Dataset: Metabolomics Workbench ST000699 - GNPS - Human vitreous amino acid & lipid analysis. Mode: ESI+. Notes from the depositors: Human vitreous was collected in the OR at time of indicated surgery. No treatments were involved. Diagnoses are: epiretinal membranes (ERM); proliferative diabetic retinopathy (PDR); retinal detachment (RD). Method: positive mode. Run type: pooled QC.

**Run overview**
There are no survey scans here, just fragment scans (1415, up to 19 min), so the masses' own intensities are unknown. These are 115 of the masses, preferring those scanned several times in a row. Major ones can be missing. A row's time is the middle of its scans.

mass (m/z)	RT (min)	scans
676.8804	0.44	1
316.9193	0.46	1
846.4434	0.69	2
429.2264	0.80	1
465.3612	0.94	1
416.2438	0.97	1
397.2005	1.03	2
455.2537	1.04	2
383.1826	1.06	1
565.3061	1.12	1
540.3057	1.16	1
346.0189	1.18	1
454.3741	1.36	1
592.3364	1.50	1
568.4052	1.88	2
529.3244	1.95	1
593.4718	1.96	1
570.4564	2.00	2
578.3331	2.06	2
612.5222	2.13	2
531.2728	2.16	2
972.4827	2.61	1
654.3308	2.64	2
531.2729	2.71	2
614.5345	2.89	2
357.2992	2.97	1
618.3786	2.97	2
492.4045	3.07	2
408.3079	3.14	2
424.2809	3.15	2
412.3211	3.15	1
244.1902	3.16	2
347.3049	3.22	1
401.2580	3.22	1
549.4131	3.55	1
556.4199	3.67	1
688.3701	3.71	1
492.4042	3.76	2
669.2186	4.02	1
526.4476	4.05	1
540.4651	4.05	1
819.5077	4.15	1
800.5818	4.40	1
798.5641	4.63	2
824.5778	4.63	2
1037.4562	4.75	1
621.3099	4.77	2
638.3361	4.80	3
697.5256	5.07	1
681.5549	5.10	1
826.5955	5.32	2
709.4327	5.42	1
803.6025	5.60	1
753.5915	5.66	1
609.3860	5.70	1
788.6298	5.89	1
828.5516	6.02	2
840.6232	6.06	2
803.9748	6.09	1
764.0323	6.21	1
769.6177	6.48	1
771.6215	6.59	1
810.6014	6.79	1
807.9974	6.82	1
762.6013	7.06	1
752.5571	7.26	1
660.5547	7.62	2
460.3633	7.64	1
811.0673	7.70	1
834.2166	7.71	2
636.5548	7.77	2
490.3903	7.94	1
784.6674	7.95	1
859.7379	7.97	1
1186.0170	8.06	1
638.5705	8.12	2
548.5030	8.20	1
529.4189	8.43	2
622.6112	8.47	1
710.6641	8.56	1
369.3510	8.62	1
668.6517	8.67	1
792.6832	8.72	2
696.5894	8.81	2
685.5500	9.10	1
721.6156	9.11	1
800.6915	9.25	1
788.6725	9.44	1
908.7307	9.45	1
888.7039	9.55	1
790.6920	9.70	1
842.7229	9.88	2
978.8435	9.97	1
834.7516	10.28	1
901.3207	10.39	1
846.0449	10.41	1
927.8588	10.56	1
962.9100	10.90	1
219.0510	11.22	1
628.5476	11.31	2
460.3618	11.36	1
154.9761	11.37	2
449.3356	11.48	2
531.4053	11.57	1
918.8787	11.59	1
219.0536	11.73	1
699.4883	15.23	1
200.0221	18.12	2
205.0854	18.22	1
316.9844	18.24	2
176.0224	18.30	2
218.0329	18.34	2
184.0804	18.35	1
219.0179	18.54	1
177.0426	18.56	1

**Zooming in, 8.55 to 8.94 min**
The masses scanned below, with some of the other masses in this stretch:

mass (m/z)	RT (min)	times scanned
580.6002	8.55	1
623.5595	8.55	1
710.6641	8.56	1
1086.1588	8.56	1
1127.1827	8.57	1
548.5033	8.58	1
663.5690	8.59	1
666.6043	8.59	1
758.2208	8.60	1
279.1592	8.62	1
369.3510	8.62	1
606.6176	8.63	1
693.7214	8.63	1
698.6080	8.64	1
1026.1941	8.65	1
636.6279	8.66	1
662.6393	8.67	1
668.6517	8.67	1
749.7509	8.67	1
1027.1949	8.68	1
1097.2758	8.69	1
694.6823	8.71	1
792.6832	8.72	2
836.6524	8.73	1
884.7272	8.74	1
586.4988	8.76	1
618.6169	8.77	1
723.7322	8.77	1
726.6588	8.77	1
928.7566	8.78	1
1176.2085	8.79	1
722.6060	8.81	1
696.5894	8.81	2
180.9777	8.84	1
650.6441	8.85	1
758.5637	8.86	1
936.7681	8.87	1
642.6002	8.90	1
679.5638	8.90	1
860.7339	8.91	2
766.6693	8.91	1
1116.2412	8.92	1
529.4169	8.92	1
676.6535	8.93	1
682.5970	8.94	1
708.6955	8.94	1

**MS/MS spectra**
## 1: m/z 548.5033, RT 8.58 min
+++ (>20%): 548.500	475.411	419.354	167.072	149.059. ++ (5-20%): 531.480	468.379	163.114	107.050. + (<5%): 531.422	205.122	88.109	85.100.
Likely Irganox 1076, CCCCCCCCCCCCCCCCCCOC(=O)CCc1cc(C(C)(C)C)c(O)c(C(C)(C)C)c1 or a close isomer (C35H62O3, [M+NH4]+). Likely class: Fatty Acyls.
Chance of each structure for C35H62O3 [M+NH4]+: Irganox 1076, CCCCCCCCCCCCCCCCCCOC(=O)CCc1cc(C(C)(C)C)c(O)c(C(C)(C)C)c1: 44% | octadecyl 3-(2,3-ditert-butyl-4-hydroxyphenyl)propanoate, CCCCCCCCCCCCCCCCCCOC(=O)CCc1ccc(O)c(C(C)(C)C)c1C(C)(C)C: 3% | other: 53%
Peak formulas, by exact mass: 548.500 = C35H66NO3+ precursor | 531.480 = C35H63O3+ | 475.411 = C31H55O3+ | 419.354 = C27H47O3+ | 149.059 = C9H9O2+ | 107.050 = C7H7O+

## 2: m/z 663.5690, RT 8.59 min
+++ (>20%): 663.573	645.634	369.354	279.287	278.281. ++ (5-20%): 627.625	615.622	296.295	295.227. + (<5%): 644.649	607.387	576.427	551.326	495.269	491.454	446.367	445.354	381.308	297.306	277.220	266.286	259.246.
Ion formula C45H75O3+; adduct and structure open. A better scan would help confirm this. Some main peaks are unassigned, so the spectrum may be mixed.

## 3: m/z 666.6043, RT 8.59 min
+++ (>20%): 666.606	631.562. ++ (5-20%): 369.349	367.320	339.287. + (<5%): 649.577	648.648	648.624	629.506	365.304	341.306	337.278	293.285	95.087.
Ion C41H80NO5+, likely [M+NH4]+ of C41H76O5; structure open. Likely class: Glycerolipids.
Peak formulas, by exact mass: 666.606 = C41H80NO5+ precursor | 649.577 = C41H77O5+ | 631.562 = C41H75O4+ | 367.320 = C23H43O3+ | 339.287 = C21H39O3+

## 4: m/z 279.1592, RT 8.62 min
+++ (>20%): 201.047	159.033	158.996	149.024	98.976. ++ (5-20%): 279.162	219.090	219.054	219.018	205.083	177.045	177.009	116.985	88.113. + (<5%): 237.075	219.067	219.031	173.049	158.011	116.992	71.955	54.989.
Reads as calcium adduct ion (CaC10H27N2O4+).

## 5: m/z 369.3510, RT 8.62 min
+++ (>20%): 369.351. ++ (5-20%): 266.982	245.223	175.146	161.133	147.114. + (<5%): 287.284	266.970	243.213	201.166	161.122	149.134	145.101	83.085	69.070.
Ion formula C27H45+; adduct and structure open. A better scan would help confirm this.

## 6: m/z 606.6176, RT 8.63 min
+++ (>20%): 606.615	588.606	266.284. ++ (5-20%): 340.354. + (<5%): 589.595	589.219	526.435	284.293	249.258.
Ion formula C40H80NO2+; adduct and structure open. Likely class: Sphingolipids.
Chance of each structure for C40H79NO2 [M+H]+: N-[(E,2S,3R)-3-hydroxyoctadec-4-en-2-yl]docosanamide, CCCCCCCCCCCCCC=CC(O)C(C)NC(=O)CCCCCCCCCCCCCCCCCCCCC: 43% | CCCCCCCCCCCCCC=CC(O)CCNC(=O)CCCCCCCCCCCCCCCCCCCCC (in silico): 3% | CCCCCCCCCCCCCC=CCC(CO)NC(=O)CCCCCCCCCCCCCCCCCCCCC (in silico): 3% | other: 51%
Peak formulas, by exact mass: 606.615 = C40H80NO2+ precursor | 589.595 = C40H77O2+ | 588.606 = C40H78NO+ | 266.284 = C18H36N+

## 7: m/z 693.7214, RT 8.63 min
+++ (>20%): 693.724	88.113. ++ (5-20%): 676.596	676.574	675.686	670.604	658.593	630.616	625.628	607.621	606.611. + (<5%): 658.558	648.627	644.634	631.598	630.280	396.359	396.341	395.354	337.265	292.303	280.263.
Likely inorganic or metal-containing ion.

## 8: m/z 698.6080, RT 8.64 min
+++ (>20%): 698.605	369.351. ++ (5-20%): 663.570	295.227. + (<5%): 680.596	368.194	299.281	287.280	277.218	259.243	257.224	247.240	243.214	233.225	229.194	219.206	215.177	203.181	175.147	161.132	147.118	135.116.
Ion C45H80NO4+, likely [M+NH4]+ of C45H76O4; structure open. Likely class: Steroids and steroid derivatives.
Peak formulas, by exact mass: 698.605 = C45H80NO4+ precursor | 663.570 = C45H75O3+ | 369.351 = C27H45+ | 295.227 = C18H31O3+

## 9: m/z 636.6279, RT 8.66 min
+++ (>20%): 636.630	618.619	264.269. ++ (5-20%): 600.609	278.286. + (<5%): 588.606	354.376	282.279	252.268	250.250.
The fragments point to ceramide: Cer 18:1;O2/23:0, C41H81NO3, [M+H]+.
Peak formulas, by exact mass: 636.630 = C41H82NO3+ precursor | 618.619 = C41H80NO2+ | 600.609 = C41H78NO+ | 282.279 = C18H36NO+ | 264.269 = C18H34N+

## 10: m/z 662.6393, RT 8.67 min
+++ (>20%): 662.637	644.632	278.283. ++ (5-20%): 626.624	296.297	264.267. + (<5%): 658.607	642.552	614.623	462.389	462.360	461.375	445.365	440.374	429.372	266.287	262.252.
Tentatively the lipid Cer 43:2;O2 (C43H83NO3, [M+H]+).
Peak formulas, by exact mass: 662.637 = C43H84NO3+ precursor | 644.632 = C43H82NO2+ | 626.624 = C43H80NO+ | 278.283 = C19H36N+

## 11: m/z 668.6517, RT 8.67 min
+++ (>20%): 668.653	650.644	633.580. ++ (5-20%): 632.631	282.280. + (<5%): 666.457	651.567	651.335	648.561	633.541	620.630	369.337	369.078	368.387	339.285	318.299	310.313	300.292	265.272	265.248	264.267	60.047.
Tentatively the lipid Cer 42:0;O3 (C42H85NO4, [M+H]+).
Peak formulas, by exact mass: 668.653 = C42H86NO4+ precursor | 650.644 = C42H84NO3+ | 632.631 = C42H82NO2+ | 369.337 = C23H45O3+ | 318.299 = C18H40NO3+ | 282.280 = C18H36NO+ | 264.267 = C18H34N+

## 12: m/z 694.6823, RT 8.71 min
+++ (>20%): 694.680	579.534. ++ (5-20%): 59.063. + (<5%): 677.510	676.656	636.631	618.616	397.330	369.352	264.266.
Likely inorganic or metal-containing ion.

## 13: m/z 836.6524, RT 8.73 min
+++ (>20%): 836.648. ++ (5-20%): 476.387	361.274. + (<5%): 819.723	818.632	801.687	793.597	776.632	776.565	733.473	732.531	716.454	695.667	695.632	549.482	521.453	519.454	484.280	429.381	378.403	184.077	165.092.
Tentatively the lipid PE O-44:5 (C49H90NO7P, [M+H]+).
Peak formulas, by exact mass: 836.648 = C49H91NO7P+ precursor | 776.632 = C47H87NO5P+ | 695.667 = C48H87O2+ | 695.632 = C47H83O3+ | 521.453 = C33H61O4+ | 519.454 = C30H64O4P+ | 484.280 = C25H43NO6P+ | 476.387 = C26H55NO4P+ | 361.274 = C23H37O3+ | 165.092 = C10H13O2+

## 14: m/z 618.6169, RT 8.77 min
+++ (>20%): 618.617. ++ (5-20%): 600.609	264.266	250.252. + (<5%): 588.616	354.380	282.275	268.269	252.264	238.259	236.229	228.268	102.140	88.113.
The ion is best explained as C41H80NO2+.
Peak formulas, by exact mass: 618.617 = C41H80NO2+ precursor | 600.609 = C41H78NO+ | 250.252 = C17H32N+ | 228.268 = C15H34N+

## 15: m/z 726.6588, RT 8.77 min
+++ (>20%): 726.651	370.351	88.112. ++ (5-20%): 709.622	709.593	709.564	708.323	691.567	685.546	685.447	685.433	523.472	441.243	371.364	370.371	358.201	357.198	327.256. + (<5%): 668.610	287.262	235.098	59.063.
Tentative composition C44H88NO6+.

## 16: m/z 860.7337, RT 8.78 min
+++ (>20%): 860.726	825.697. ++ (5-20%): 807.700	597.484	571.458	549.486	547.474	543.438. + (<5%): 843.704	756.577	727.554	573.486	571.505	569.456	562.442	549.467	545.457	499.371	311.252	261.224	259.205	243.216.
Ion C53H98NO7+, likely [M+NH4]+ of C53H94O7; structure open.
Peak formulas, by exact mass: 860.726 = C53H98NO7+ precursor | 825.697 = C53H93O6+ | 571.458 = C33H63O7+ | 549.486 = C35H65O4+ | 547.474 = C35H63O4+ | 545.457 = C35H61O4+ | 543.438 = C35H59O4+

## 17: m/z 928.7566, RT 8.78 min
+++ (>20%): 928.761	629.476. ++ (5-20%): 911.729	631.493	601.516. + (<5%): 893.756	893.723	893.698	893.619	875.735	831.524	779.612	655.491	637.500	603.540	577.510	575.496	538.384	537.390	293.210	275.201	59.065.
Ion C57H102NO8+, likely [M+NH4]+ of C57H98O8; structure open.
Peak formulas, by exact mass: 928.761 = C57H102NO8+ precursor | 911.729 = C57H99O8+ | 893.723 = C57H97O7+ | 655.491 = C41H67O6+ | 637.500 = C38H69O7+ | 631.493 = C39H67O6+ | 629.476 = C39H65O6+ | 601.516 = C39H69O4+ | 293.210 = C18H29O3+

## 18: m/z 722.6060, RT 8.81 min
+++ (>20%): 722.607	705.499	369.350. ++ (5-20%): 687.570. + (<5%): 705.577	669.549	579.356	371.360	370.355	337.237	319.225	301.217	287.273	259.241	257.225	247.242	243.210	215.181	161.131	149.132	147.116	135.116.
Likely the lipid CE 20:4;O2 (C47H76O4, [M+NH4]+).
Peak formulas, by exact mass: 722.607 = C47H80NO4+ precursor | 687.570 = C47H75O3+ | 369.350 = C27H45+

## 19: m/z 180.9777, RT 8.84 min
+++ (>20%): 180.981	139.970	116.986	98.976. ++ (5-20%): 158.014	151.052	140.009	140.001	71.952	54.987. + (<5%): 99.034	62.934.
Likely inorganic or metal-containing ion.

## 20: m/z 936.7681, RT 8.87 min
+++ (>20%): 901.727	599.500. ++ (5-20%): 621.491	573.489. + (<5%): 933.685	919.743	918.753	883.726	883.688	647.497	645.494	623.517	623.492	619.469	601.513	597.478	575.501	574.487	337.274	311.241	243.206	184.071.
Tentative composition C59H102NO7+.
Peak formulas, by exact mass: 918.753 = C59H100NO6+ | 901.727 = C59H97O6+ | 621.491 = C41H65O4+ | 599.500 = C39H67O4+ | 573.489 = C37H65O4+

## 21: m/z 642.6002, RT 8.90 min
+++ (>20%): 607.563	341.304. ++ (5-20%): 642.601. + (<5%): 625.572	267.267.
Tentative composition C39H80NO5+.
Peak formulas, by exact mass: 642.601 = C39H80NO5+ precursor | 607.563 = C39H75O4+ | 341.304 = C21H41O3+

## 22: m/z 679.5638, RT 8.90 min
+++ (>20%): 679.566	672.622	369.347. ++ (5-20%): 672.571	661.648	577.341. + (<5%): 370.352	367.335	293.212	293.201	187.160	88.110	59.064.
Ion formula C45H75O4+; adduct and structure open. A better scan would help confirm this. Some main peaks are unassigned, so the spectrum may be mixed.

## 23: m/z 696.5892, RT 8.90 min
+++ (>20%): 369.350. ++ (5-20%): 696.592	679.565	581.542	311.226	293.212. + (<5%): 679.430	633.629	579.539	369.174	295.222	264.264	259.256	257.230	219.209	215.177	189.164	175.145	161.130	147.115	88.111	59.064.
Ion C45H78NO4+, likely [M+NH4]+ of C45H74O4; structure open. Likely class: Steroids and steroid derivatives.
Peak formulas, by exact mass: 696.592 = C45H78NO4+ precursor | 679.565 = C45H75O4+ | 369.350 = C27H45+ | 293.212 = C18H29O3+

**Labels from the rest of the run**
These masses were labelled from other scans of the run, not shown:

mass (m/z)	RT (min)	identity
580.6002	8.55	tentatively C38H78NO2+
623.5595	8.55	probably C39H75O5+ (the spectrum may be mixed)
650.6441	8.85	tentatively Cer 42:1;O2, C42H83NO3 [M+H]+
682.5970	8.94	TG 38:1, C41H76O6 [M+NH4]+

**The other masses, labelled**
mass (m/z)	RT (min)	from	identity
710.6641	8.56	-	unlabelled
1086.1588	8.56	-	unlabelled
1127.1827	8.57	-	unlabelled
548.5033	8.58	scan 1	likely Irganox 1076 or an isomer, C35H62O3 [M+NH4]+, usually a lab contaminant
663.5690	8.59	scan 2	probably C45H75O3+ (the spectrum may be mixed)
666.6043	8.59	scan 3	probably C41H76O5 [M+NH4]+
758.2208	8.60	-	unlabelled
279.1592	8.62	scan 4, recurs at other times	probably a calcium adduct ion (perhaps background, or a peak's tail)
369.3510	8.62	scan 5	probably C27H45+
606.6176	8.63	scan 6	C40H80NO2+
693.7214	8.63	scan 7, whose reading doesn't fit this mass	unlabelled
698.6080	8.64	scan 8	probably C45H76O4 [M+NH4]+
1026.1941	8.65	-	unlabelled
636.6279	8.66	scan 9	Cer 18:1;O2/23:0, C41H81NO3 [M+H]+
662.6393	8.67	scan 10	tentatively Cer 43:2;O2, C43H83NO3 [M+H]+
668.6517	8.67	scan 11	tentatively Cer 42:0;O3, C42H85NO4 [M+H]+
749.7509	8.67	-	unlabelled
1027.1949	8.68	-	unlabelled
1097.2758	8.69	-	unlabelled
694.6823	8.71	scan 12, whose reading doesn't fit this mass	unlabelled
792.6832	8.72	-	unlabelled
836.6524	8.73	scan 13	tentatively PE O-44:5, C49H90NO7P [M+H]+
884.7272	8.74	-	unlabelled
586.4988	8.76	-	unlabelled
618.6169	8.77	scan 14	C41H80NO2+
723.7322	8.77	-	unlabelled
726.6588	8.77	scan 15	tentatively C44H88NO6+
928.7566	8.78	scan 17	probably C57H98O8 [M+NH4]+
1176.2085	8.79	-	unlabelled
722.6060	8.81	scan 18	likely CE 20:4;O2, C47H76O4 [M+NH4]+
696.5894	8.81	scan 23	probably C45H74O4 [M+NH4]+
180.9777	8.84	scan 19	probably an inorganic or metal-containing ion
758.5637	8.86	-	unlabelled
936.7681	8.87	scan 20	tentatively C59H102NO7+
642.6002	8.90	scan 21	tentatively C39H80NO5+
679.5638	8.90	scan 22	probably C45H75O4+ (the spectrum may be mixed)
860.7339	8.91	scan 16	probably C53H94O7 [M+NH4]+
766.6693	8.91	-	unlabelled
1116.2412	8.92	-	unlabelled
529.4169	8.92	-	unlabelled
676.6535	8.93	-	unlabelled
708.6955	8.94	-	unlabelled